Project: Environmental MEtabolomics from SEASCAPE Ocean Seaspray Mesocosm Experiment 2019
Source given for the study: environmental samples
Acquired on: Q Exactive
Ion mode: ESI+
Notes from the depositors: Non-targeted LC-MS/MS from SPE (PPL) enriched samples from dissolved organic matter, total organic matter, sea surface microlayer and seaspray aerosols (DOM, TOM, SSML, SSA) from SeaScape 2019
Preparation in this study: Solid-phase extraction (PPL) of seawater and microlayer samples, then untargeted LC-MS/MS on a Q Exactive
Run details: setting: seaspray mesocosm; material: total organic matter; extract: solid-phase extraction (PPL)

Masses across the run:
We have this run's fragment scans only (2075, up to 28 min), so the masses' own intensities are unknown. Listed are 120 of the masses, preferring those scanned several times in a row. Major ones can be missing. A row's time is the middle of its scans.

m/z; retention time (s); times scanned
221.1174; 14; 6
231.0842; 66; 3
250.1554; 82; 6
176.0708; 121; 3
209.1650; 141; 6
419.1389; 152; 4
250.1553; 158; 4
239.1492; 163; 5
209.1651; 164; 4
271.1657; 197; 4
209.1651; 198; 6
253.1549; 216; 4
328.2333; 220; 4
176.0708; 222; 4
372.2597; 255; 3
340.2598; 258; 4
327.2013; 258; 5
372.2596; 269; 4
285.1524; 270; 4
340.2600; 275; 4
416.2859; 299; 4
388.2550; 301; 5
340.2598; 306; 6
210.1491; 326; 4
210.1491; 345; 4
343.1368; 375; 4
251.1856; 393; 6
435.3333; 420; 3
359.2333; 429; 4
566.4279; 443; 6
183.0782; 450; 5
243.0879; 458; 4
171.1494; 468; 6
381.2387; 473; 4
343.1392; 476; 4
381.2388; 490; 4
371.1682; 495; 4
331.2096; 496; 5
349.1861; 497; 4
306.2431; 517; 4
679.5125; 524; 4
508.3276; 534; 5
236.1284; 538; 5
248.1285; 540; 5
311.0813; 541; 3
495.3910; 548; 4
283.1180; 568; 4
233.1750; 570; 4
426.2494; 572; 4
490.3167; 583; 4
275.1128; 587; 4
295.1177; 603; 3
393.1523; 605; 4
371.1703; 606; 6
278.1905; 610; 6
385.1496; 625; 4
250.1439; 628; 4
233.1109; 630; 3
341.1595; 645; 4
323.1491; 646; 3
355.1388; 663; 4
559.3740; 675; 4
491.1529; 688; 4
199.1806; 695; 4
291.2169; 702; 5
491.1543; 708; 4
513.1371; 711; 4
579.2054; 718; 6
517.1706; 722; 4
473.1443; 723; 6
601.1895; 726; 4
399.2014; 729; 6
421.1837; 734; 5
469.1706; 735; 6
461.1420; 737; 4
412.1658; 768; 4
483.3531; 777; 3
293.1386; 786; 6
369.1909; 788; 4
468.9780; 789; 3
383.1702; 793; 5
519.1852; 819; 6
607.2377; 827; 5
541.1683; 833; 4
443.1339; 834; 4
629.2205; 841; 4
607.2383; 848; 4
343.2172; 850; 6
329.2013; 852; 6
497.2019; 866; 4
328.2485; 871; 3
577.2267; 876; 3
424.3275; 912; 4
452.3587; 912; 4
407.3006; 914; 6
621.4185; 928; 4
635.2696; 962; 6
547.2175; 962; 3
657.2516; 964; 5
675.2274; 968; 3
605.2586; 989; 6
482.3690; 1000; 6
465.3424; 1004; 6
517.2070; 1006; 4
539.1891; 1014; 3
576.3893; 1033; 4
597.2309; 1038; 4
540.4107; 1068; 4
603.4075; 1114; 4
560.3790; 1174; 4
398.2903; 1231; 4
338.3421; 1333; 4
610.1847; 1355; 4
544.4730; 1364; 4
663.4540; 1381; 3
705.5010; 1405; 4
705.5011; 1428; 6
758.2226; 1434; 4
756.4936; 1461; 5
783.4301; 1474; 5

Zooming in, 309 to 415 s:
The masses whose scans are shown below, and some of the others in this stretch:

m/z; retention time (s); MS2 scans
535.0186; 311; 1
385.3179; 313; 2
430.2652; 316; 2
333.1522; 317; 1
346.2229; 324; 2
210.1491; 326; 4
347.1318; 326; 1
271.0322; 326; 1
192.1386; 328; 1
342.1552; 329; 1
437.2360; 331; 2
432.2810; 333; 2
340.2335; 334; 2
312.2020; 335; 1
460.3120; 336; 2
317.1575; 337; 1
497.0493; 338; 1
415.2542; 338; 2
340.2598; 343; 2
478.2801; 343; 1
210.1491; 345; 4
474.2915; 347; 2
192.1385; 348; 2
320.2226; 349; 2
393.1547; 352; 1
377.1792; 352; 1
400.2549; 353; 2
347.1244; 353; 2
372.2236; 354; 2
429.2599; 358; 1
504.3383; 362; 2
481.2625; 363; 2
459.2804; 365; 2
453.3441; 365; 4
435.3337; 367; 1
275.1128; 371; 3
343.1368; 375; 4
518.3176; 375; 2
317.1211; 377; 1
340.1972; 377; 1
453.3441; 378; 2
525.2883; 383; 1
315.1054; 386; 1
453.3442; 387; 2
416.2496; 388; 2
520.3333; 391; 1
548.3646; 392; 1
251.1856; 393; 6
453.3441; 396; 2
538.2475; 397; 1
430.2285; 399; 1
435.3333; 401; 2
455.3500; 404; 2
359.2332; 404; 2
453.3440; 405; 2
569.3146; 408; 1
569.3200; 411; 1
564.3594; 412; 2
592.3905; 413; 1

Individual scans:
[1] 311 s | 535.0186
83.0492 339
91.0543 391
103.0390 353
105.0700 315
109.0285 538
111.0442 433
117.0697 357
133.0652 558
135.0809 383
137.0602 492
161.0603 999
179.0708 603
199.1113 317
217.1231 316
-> Small ions: 137.0602 C8H9O2+, 135.0809 C9H11O+, 117.0697 C9H9+, 111.0442 C6H7O2+, 109.0285 C6H5O2+, 105.0700 C8H9+, 103.0390 C4H7O3+, 91.0543 C7H7+, 83.0492 C5H7O+. No formula scored well. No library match.

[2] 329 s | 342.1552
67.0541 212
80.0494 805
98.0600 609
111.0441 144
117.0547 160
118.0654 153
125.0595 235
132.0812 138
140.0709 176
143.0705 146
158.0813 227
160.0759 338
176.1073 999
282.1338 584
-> Likely formula C16H23NO7 ([M+H]+, ion C16H24NO7+).
Peak formulas, by exact mass:
m/z 282.1338 C14H20NO5+ loss of C2H4O2
m/z 176.1073 C11H14NO+
m/z 160.0759 C10H10NO+
m/z 158.0813 C7H12NO3+
m/z 143.0705 C7H11O3+
m/z 140.0709 C7H10NO2+
m/z 132.0812 C9H10N+
m/z 125.0595 C7H9O2+
m/z 118.0654 C8H8N+
m/z 117.0547 C5H9O3+
m/z 111.0441 C6H7O2+
m/z 98.0600 C5H8NO+
m/z 80.0494 C5H6N+
m/z 67.0541 C5H7+

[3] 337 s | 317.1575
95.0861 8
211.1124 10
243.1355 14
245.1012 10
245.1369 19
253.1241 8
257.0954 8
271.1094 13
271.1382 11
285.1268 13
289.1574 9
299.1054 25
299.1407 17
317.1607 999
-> Small ions: 95.0861 C7H11+. No formula scored well. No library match.

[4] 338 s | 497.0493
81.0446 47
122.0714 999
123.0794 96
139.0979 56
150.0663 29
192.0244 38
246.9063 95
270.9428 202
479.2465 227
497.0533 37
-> Small ions: 139.0979 C6H11N4+, 122.0714 C6H8N3+. No formula scored well. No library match.

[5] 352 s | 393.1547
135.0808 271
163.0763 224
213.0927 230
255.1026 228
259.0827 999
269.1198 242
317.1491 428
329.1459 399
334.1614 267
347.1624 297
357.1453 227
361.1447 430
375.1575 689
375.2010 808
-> Small ions: 135.0808 C9H11O+. No formula scored well. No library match.

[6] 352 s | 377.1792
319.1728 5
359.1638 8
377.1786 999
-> The ion is C15H30NaO9+. This ion alone may not settle the call.

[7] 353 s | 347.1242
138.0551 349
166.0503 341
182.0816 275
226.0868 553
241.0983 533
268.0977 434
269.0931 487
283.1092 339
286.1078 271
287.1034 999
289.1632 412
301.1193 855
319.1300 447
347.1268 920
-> Likely formula C17H18N2O6 ([M+H]+, ion C17H19N2O6+).
Peak formulas, by exact mass:
m/z 347.1268 precursor
m/z 319.1300 C16H19N2O5+ loss of CO
m/z 301.1193 C16H17N2O4+ loss of CH2O2
m/z 287.1034 C15H15N2O4+ loss of C2H4O2
m/z 286.1078 C16H16NO4+ loss of CH3NO2
m/z 268.0977 C16H14NO3+ loss of CH5NO3
m/z 226.0868 C14H12NO2+
m/z 182.0816 C9H12NO3+
m/z 166.0503 C8H8NO3+
m/z 138.0551 C7H8NO2+

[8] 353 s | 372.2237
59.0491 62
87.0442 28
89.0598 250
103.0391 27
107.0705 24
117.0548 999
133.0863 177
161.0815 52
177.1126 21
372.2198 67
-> [M+NH4]+ of C15H30O9, probably COC(=O)COCCOCCOCCOCCOCCOCCO. Class: Carboxylic acids and derivatives.
Ranked candidates for C15H30O9 [M+NH4]+:
COC(=O)COCCOCCOCCOCCOCCOCCO: 73%
O=C(O)CCOCCOCCOCCOCCOCCOCCO: 5%
not listed: 22%
Peak formulas, by exact mass:
m/z 372.2198 precursor
m/z 161.0815 C7H13O4+
m/z 133.0863 C6H13O3+ (*CCOCCOCCO)
m/z 117.0548 C5H9O3+
m/z 89.0598 C4H9O2+ (*CCOCCO)
m/z 59.0491 C3H7O+

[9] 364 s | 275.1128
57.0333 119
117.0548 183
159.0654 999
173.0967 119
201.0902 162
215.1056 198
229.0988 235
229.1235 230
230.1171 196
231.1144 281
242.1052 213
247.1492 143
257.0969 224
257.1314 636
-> Best ion formula, uncertain: C12H19O7+.

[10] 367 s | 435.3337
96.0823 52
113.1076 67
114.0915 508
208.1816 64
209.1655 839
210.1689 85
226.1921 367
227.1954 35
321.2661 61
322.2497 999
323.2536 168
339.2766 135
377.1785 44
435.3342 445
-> Best ion formula, uncertain: C24H43N4O3+.
Peak formulas, by exact mass:
m/z 435.3342 precursor
m/z 322.2497 C18H32N3O2+
m/z 226.1921 C12H24N3O+
m/z 209.1655 C12H21N2O+
m/z 208.1816 C12H22N3+
m/z 114.0915 C6H12NO+
m/z 113.1076 C6H13N2+

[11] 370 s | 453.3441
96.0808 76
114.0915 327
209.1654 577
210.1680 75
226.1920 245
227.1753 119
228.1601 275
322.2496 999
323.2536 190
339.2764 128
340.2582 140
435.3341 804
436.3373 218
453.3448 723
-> The ion is C24H45N4O4+. Class: Lactams.
Peak formulas, by exact mass:
m/z 453.3448 precursor
m/z 435.3341 C24H43N4O3+ loss of H2O
m/z 339.2764 C18H35N4O2+
m/z 322.2496 C18H32N3O2+
m/z 228.1601 C12H22NO3+
m/z 227.1753 C12H23N2O2+
m/z 226.1920 C12H24N3O+
m/z 209.1654 C12H21N2O+
m/z 114.0915 C6H12NO+
m/z 96.0808 C6H10N+

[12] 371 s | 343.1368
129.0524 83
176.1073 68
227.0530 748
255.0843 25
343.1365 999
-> Likely formula C14H24O8 ([M+Na]+, ion C14H24NaO8+).
Peak formulas, by exact mass:
m/z 343.1365 precursor
m/z 227.0530 C8H12NaO6+
m/z 129.0524 C4H10NaO3+

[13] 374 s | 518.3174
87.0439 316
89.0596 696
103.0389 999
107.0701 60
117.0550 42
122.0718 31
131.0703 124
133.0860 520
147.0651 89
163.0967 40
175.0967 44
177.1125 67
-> Likely formula C22H44O12 ([M+NH4]+, ion C22H48NO12+). Class: Carboxylic acids and derivatives.
Ranked candidates for C22H44O12 [M+NH4]+:
CCOC(=O)COCCOCCOCCOCCOCCOCCOCCOCCOCCO (in silico): 20%
COC(=O)CCOCCOCCOCCOCCOCCOCCOCCOCCOCCO: 3%
not listed: 77%
Peak formulas, by exact mass:
m/z 177.1125 C8H17O4+
m/z 175.0967 C8H15O4+
m/z 163.0967 C7H15O4+
m/z 147.0651 C6H11O4+
m/z 133.0860 C6H13O3+
m/z 131.0703 C6H11O3+
m/z 117.0550 C5H9O3+
m/z 107.0701 C4H11O3+
m/z 103.0389 C4H7O3+
m/z 89.0596 C4H9O2+
m/z 87.0439 C4H7O2+

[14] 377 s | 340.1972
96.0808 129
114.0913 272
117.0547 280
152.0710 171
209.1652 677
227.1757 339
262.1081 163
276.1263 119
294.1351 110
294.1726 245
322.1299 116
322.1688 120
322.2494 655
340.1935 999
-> Small ions: 117.0547 C5H9O3+, 114.0913 C6H12NO+, 96.0808 C6H10N+. No formula scored well. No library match.

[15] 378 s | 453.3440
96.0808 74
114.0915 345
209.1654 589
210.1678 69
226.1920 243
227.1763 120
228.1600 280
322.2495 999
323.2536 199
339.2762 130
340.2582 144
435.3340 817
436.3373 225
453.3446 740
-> The ion is C24H45N4O4+. Class: Lactams.
Peak formulas, by exact mass:
m/z 453.3446 precursor
m/z 435.3340 C24H43N4O3+ loss of H2O
m/z 339.2762 C18H35N4O2+
m/z 322.2495 C18H32N3O2+
m/z 228.1600 C12H22NO3+
m/z 227.1763 C12H23N2O2+
m/z 226.1920 C12H24N3O+
m/z 209.1654 C12H21N2O+
m/z 114.0915 C6H12NO+
m/z 96.0808 C6H10N+

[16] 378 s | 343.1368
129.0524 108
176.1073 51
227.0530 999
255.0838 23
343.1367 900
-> Likely formula C14H24O8 ([M+Na]+, ion C14H24NaO8+).
Peak formulas, by exact mass:
m/z 343.1367 precursor
m/z 227.0530 C8H12NaO6+
m/z 129.0524 C4H10NaO3+

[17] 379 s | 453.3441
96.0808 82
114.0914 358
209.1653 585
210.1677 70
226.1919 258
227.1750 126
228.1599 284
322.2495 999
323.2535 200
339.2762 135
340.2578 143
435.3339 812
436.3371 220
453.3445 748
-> The ion is C24H45N4O4+.
Peak formulas, by exact mass:
m/z 453.3445 precursor
m/z 435.3339 C24H43N4O3+ loss of H2O
m/z 339.2762 C18H35N4O2+
m/z 322.2495 C18H32N3O2+
m/z 228.1599 C12H22NO3+
m/z 227.1750 C12H23N2O2+
m/z 226.1919 C12H24N3O+
m/z 209.1653 C12H21N2O+
m/z 114.0914 C6H12NO+
m/z 96.0808 C6H10N+

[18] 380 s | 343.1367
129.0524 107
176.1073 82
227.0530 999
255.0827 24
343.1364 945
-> Likely formula C14H24O8 ([M+Na]+, ion C14H24NaO8+).
Peak formulas, by exact mass:
m/z 343.1364 precursor
m/z 227.0530 C8H12NaO6+
m/z 129.0524 C4H10NaO3+

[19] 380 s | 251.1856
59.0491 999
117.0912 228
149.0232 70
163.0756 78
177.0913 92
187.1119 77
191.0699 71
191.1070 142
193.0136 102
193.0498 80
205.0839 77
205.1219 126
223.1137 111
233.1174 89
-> Likely formula C12H26O5 ([M+H]+, ion C12H27O5+). Class: Organooxygen compounds.
Ranked candidates for C12H26O5 [M+H]+:
Tetrapropylene glycol, CC(O)COC(C)COC(C)COC(C)CO: 48%
CC(O)COC(C)COCC(C)OCC(C)O: 5%
not listed: 47%
Peak formulas, by exact mass:
m/z 117.0912 C6H13O2+
m/z 59.0491 C3H7O+

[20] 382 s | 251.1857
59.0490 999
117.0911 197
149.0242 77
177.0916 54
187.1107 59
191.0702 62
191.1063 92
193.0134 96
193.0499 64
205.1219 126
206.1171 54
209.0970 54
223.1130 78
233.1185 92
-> Likely formula C12H26O5 ([M+H]+, ion C12H27O5+). Class: Organooxygen compounds.
Ranked candidates for C12H26O5 [M+H]+:
Tetrapropylene glycol, CC(O)COC(C)COC(C)COC(C)CO: 48%
CC(O)COCC(C)OC(C)COCC(C)O: 7%
CC(O)COC(C)COCC(C)OCC(C)O: 4%
1-[2-[2-(2-hydroxypropoxy)propoxy]propoxy]propan-2-ol, CC(O)COCC(C)OCC(C)OCC(C)O: 4%
not listed: 37%
Peak formulas, by exact mass:
m/z 117.0911 C6H13O2+
m/z 59.0490 C3H7O+

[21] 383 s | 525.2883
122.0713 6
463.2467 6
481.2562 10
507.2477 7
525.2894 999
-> Best ion formula, uncertain: C22H46NaO12+. This scan alone may not settle the call.

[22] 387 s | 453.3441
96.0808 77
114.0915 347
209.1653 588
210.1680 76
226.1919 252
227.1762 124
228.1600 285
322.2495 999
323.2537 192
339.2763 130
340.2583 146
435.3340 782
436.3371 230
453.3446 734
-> The ion is C24H45N4O4+.
Peak formulas, by exact mass:
m/z 453.3446 precursor
m/z 435.3340 C24H43N4O3+ loss of H2O
m/z 339.2763 C18H35N4O2+
m/z 322.2495 C18H32N3O2+
m/z 228.1600 C12H22NO3+
m/z 227.1762 C12H23N2O2+
m/z 226.1919 C12H24N3O+
m/z 209.1653 C12H21N2O+
m/z 114.0915 C6H12NO+
m/z 96.0808 C6H10N+

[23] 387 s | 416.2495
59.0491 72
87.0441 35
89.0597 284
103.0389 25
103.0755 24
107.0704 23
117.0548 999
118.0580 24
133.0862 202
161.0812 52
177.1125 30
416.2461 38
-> [M+NH4]+ of C17H34O10, probably COC(=O)COCCOCCOCCOCCOCCOCCOCCO. Class: Carboxylic acids and derivatives.
Ranked candidates for C17H34O10 [M+NH4]+:
COC(=O)COCCOCCOCCOCCOCCOCCOCCO: 70%
O=C(O)CCOCCOCCOCCOCCOCCOCCOCCO: 4%
not listed: 26%
Peak formulas, by exact mass:
m/z 416.2461 precursor
m/z 161.0812 C7H13O4+
m/z 133.0862 C6H13O3+ (*CCOCCOCCO)
m/z 117.0548 C5H9O3+
m/z 89.0597 C4H9O2+ (*CCOCCO)
m/z 59.0491 C3H7O+

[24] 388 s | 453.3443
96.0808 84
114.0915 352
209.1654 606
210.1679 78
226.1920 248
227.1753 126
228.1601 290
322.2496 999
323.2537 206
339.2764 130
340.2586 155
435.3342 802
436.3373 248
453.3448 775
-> The ion is C24H45N4O4+.
Peak formulas, by exact mass:
m/z 453.3448 precursor
m/z 435.3342 C24H43N4O3+ loss of H2O
m/z 340.2586 C18H34N3O3+
m/z 339.2764 C18H35N4O2+
m/z 322.2496 C18H32N3O2+
m/z 228.1601 C12H22NO3+
m/z 227.1753 C12H23N2O2+
m/z 226.1920 C12H24N3O+
m/z 209.1654 C12H21N2O+
m/z 114.0915 C6H12NO+
m/z 96.0808 C6H10N+

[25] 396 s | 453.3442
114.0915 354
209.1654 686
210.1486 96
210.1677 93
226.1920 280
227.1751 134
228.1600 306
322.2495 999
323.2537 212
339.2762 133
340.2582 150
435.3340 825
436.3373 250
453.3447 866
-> The ion is C24H45N4O4+.
Peak formulas, by exact mass:
m/z 453.3447 precursor
m/z 435.3340 C24H43N4O3+ loss of H2O
m/z 339.2762 C18H35N4O2+
m/z 322.2495 C18H32N3O2+
m/z 228.1600 C12H22NO3+
m/z 227.1751 C12H23N2O2+
m/z 226.1920 C12H24N3O+
m/z 210.1486 C12H20NO2+
m/z 209.1654 C12H21N2O+
m/z 114.0915 C6H12NO+

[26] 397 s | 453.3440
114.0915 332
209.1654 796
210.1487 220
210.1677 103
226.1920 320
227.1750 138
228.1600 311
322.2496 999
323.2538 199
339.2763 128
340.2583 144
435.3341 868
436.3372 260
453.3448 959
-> The ion is C24H45N4O4+.
Peak formulas, by exact mass:
m/z 453.3448 precursor
m/z 435.3341 C24H43N4O3+ loss of H2O
m/z 339.2763 C18H35N4O2+
m/z 322.2496 C18H32N3O2+
m/z 228.1600 C12H22NO3+
m/z 227.1750 C12H23N2O2+
m/z 226.1920 C12H24N3O+
m/z 210.1487 C12H20NO2+
m/z 209.1654 C12H21N2O+
m/z 114.0915 C6H12NO+

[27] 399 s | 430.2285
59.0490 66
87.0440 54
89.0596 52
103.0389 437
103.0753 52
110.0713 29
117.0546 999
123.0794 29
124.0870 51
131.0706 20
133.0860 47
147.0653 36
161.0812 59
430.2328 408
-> [M+NH4]+ of C17H32O11, probably COC(=O)COCCOCCOCCOCCOCCOCCOCC(=O)O. Class: Carboxylic acids and derivatives.
Ranked candidates for C17H32O11 [M+NH4]+:
COC(=O)COCCOCCOCCOCCOCCOCCOCC(=O)O: 73%
not listed: 27%
Peak formulas, by exact mass:
m/z 430.2328 precursor
m/z 161.0812 C7H13O4+ (*CCOCCOCC(=O)OC)
m/z 133.0860 C6H13O3+
m/z 117.0546 C5H9O3+ (*CCOCC(=O)OC)
m/z 103.0753 C5H11O2+
m/z 103.0389 C4H7O3+
m/z 89.0596 C4H9O2+
m/z 87.0440 C4H7O2+
m/z 59.0490 C3H7O+

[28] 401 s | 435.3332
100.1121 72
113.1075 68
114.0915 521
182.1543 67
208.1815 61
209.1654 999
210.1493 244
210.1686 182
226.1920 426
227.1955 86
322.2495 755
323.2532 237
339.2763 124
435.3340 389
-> Best ion formula, uncertain: C24H43N4O3+.
Peak formulas, by exact mass:
m/z 435.3340 precursor
m/z 339.2763 C18H35N4O2+ loss of C6H8O
m/z 322.2495 C18H32N3O2+
m/z 226.1920 C12H24N3O+
m/z 210.1493 C12H20NO2+
m/z 209.1654 C12H21N2O+
m/z 208.1815 C12H22N3+
m/z 182.1543 C11H20NO+
m/z 114.0915 C6H12NO+
m/z 113.1075 C6H13N2+
m/z 100.1121 C6H14N+

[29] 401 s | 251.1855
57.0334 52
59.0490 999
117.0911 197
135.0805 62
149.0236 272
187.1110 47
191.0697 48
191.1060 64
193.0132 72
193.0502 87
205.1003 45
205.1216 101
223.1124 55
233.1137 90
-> Likely formula C12H26O5 ([M+H]+, ion C12H27O5+). Class: Organooxygen compounds.
Ranked candidates for C12H26O5 [M+H]+:
Tetrapropylene glycol, CC(O)COC(C)COC(C)COC(C)CO: 48%
CC(O)COCC(C)OC(C)COCC(C)O: 7%
CC(O)COC(C)COCC(C)OCC(C)O: 4%
1-[2-[2-(2-hydroxypropoxy)propoxy]propoxy]propan-2-ol, CC(O)COCC(C)OCC(C)OCC(C)O: 4%
not listed: 37%
Peak formulas, by exact mass:
m/z 135.0805 C9H11O+
m/z 117.0911 C6H13O2+
m/z 59.0490 C3H7O+
m/z 57.0334 C3H5O+

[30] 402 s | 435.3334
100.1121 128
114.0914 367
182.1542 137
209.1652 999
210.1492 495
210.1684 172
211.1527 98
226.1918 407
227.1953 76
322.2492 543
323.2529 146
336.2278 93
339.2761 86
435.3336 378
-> Best ion formula, uncertain: C24H43N4O3+.
Peak formulas, by exact mass:
m/z 435.3336 precursor
m/z 339.2761 C18H35N4O2+ loss of C6H8O
m/z 336.2278 C18H30N3O3+ loss of C6H13N
m/z 322.2492 C18H32N3O2+
m/z 226.1918 C12H24N3O+
m/z 210.1492 C12H20NO2+
m/z 209.1652 C12H21N2O+
m/z 182.1542 C11H20NO+
m/z 114.0914 C6H12NO+
m/z 100.1121 C6H14N+

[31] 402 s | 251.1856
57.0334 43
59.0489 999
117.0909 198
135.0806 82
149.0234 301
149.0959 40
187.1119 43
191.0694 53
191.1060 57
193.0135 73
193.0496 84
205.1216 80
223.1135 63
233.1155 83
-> Likely formula C12H26O5 ([M+H]+, ion C12H27O5+). Class: Organooxygen compounds.
Ranked candidates for C12H26O5 [M+H]+:
Tetrapropylene glycol, CC(O)COC(C)COC(C)COC(C)CO: 48%
CC(O)COCC(C)OC(C)COCC(C)O: 7%
CC(O)COC(C)COCC(C)OCC(C)O: 4%
1-[2-[2-(2-hydroxypropoxy)propoxy]propoxy]propan-2-ol, CC(O)COCC(C)OCC(C)OCC(C)O: 4%
not listed: 37%
Peak formulas, by exact mass:
m/z 135.0806 C9H11O+
m/z 117.0909 C6H13O2+
m/z 59.0489 C3H7O+
m/z 57.0334 C3H5O+

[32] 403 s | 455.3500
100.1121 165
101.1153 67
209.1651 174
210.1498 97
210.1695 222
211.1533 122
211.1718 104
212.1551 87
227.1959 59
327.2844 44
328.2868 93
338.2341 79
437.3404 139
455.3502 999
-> Losses from the precursor: H2O to 437.3404. Small ions: 100.1121 C6H14N+. No formula scored well. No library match.

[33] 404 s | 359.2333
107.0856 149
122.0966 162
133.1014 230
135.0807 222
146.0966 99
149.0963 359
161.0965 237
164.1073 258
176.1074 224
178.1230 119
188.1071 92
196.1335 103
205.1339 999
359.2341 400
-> The ion is C21H31N2O3+.
Peak formulas, by exact mass:
m/z 359.2341 precursor
m/z 205.1339 C12H17N2O+
m/z 196.1335 C11H18NO2+
m/z 188.1071 C12H14NO+
m/z 178.1230 C11H16NO+
m/z 176.1074 C11H14NO+
m/z 164.1073 C10H14NO+
m/z 161.0965 C11H13O+
m/z 149.0963 C10H13O+
m/z 146.0966 C10H12N+
m/z 135.0807 C9H11O+
m/z 133.1014 C10H13+
m/z 122.0966 C8H12N+
m/z 107.0856 C8H11+

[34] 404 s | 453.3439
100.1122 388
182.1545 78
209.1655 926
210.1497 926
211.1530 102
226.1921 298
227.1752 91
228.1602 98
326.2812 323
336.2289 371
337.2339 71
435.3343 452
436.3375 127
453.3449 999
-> The ion is C24H45N4O4+. Class: Lactams.
Peak formulas, by exact mass:
m/z 453.3449 precursor
m/z 435.3343 C24H43N4O3+ loss of H2O
m/z 336.2289 C18H30N3O3+
m/z 326.2812 C18H36N3O2+
m/z 228.1602 C12H22NO3+
m/z 227.1752 C12H23N2O2+
m/z 226.1921 C12H24N3O+
m/z 210.1497 C12H20NO2+
m/z 209.1655 C12H21N2O+
m/z 182.1545 C11H20NO+
m/z 100.1122 C6H14N+

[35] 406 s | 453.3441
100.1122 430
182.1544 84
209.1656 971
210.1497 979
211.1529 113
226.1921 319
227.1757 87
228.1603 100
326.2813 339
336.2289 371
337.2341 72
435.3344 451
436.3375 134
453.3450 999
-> The ion is C24H45N4O4+. Class: Lactams.
Peak formulas, by exact mass:
m/z 453.3450 precursor
m/z 435.3344 C24H43N4O3+ loss of H2O
m/z 336.2289 C18H30N3O3+
m/z 228.1603 C12H22NO3+
m/z 227.1757 C12H23N2O2+
m/z 226.1921 C12H24N3O+
m/z 210.1497 C12H20NO2+
m/z 209.1656 C12H21N2O+
m/z 182.1544 C11H20NO+
m/z 100.1122 C6H14N+

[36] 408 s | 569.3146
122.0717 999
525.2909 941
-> dodecaethylene glycol, OCCOCCOCCOCCOCCOCCOCCOCCOCCOCCOCCOCCO; C24H50O13, [M+Na]+. No standard was run. Class: Organooxygen compounds. This ion alone may not settle the call.
Peak formulas, by exact mass:
m/z 122.0717 C8H10O+•

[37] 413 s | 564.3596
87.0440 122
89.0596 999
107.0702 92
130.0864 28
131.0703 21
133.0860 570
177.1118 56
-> Appears at about the same time as scan 36, and together they fit one molecule, C24H50O13, as [M+Na]+ there and [M+NH4]+ here. Formula C24H50O13, ion [M+NH4]+. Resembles dodecaethylene glycol (C(COCCOCCOCCOCCOCCOCCOCCO)OCCOCCOCCOCCO) but not peak for peak; possibly an isomer. (Organic oxygen compounds > Organooxygen compounds).
Peak formulas, by exact mass:
m/z 177.1118 C8H17O4+
m/z 133.0860 C6H13O3+
m/z 131.0703 C6H11O3+
m/z 89.0596 C4H9O2+
m/z 87.0440 C4H7O2+

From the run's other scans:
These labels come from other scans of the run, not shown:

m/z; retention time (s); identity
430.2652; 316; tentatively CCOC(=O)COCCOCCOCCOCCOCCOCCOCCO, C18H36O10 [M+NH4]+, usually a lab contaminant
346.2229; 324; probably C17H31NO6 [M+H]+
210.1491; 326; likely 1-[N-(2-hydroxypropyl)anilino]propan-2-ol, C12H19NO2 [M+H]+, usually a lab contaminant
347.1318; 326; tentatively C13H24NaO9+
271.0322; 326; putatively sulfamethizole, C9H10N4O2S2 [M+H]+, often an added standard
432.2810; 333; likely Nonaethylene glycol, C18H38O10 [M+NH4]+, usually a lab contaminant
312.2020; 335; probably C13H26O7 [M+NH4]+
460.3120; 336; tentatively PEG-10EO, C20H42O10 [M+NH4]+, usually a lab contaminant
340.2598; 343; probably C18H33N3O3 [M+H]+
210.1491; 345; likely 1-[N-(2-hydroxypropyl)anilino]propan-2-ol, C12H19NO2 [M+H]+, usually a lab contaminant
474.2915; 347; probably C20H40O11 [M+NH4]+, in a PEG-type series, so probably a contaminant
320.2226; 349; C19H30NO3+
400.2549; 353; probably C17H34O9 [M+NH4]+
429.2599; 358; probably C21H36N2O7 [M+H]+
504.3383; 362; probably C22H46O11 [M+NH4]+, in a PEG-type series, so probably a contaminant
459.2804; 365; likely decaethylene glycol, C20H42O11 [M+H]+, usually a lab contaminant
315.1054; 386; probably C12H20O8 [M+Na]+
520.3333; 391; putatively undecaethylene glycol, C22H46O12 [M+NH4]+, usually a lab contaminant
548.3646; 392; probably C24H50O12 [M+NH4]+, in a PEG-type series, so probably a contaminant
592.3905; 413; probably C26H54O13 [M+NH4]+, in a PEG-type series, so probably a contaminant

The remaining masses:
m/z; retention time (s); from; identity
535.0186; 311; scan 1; unknown
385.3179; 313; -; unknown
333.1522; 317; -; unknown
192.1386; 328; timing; probably [M+H-H2O]+ of the molecule that gives 210.1491 (likely 1-[N-(2-hydroxypropyl)anilino]propan-2-ol), usually a lab contaminant
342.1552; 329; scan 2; probably C16H23NO7 [M+H]+
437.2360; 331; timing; probably [M+Na]+ of the molecule that gives 432.2810 (likely Nonaethylene glycol), usually a lab contaminant
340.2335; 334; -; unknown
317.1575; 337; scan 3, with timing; probably [M+Na]+ of the molecule that gives 312.2020 (C13H26O7)
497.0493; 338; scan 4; unknown
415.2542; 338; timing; probably [M+H]+ of the molecule that gives 432.2810 (likely Nonaethylene glycol), usually a lab contaminant
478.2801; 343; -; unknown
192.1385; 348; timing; probably [M+H-H2O]+ of the molecule that gives 210.1491 (likely 1-[N-(2-hydroxypropyl)anilino]propan-2-ol), usually a lab contaminant
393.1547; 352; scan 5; unknown
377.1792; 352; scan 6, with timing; probably [M+Na]+ of the molecule that gives 372.2236 (likely COC(=O)COCCOCCOCCOCCOCCOCCO), usually a lab contaminant
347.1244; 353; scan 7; probably C17H18N2O6 [M+H]+
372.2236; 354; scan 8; likely COC(=O)COCCOCCOCCOCCOCCOCCO, C15H30O9 [M+NH4]+, usually a lab contaminant
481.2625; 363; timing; probably [M+Na]+ of the molecule that gives 459.2804 (likely decaethylene glycol), usually a lab contaminant
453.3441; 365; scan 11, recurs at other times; C24H45N4O4+ (perhaps background, or a peak's tail)
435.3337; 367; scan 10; tentatively C24H43N4O3+
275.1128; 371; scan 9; tentatively C12H19O7+
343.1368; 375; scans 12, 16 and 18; probably C14H24O8 [M+Na]+
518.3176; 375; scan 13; probably C22H44O12 [M+NH4]+, in a PEG-type series, so probably a contaminant
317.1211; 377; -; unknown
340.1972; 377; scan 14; unknown
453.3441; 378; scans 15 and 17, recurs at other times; C24H45N4O4+ (perhaps background, or a peak's tail)
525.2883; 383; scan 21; tentatively C22H46NaO12+, in a PEG-type series, so probably a contaminant
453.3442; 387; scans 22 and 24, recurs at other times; C24H45N4O4+ (perhaps background, or a peak's tail)
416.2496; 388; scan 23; likely COC(=O)COCCOCCOCCOCCOCCOCCOCCO, C17H34O10 [M+NH4]+, usually a lab contaminant
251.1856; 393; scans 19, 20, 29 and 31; probably C12H26O5 [M+H]+
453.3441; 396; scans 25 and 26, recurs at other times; C24H45N4O4+ (perhaps background, or a peak's tail)
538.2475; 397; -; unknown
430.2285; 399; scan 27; likely COC(=O)COCCOCCOCCOCCOCCOCCOCC(=O)O, C17H32O11 [M+NH4]+, usually a lab contaminant
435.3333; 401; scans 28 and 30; tentatively C24H43N4O3+
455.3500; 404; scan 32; unknown
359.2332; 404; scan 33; C21H31N2O3+
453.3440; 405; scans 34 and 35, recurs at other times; C24H45N4O4+ (perhaps background, or a peak's tail)
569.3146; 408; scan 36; likely dodecaethylene glycol, C24H50O13 [M+Na]+, usually a lab contaminant
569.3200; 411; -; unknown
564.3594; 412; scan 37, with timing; probably [M+NH4]+ of the molecule that gives 569.3146 (likely dodecaethylene glycol), usually a lab contaminant

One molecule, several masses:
- At 326 s, 2 masses probably come from one molecule, likely 1-[N-(2-hydroxypropyl)anilino]propan-2-ol (C12H19NO2), usually a lab contaminant: 210.1491 [M+H]+ and 192.1386 [M+H-H2O]+.
- At 333 s, 3 masses probably come from one molecule, likely Nonaethylene glycol (C18H38O10), usually a lab contaminant: 432.2810 [M+NH4]+, 415.2542 [M+H]+ and 437.2360 [M+Na]+.
- At 335 s, 2 masses probably come from one molecule, C13H26O7: 312.2020 [M+NH4]+ and 317.1575 [M+Na]+.
- At 345 s, 2 masses probably come from one molecule, likely 1-[N-(2-hydroxypropyl)anilino]propan-2-ol (C12H19NO2), usually a lab contaminant: 210.1491 [M+H]+ and 192.1385 [M+H-H2O]+.
- At 354 s, 2 masses probably come from one molecule, likely COC(=O)COCCOCCOCCOCCOCCOCCO (C15H30O9), usually a lab contaminant: 372.2236 [M+NH4]+ and 377.1792 [M+Na]+.
- At 365 s, 2 masses probably come from one molecule, likely decaethylene glycol (C20H42O11), usually a lab contaminant: 459.2804 [M+H]+ and 481.2625 [M+Na]+.
- At 408 s, 2 masses probably come from one molecule, likely dodecaethylene glycol (C24H50O13), usually a lab contaminant: 569.3146 [M+Na]+ and 564.3594 [M+NH4]+.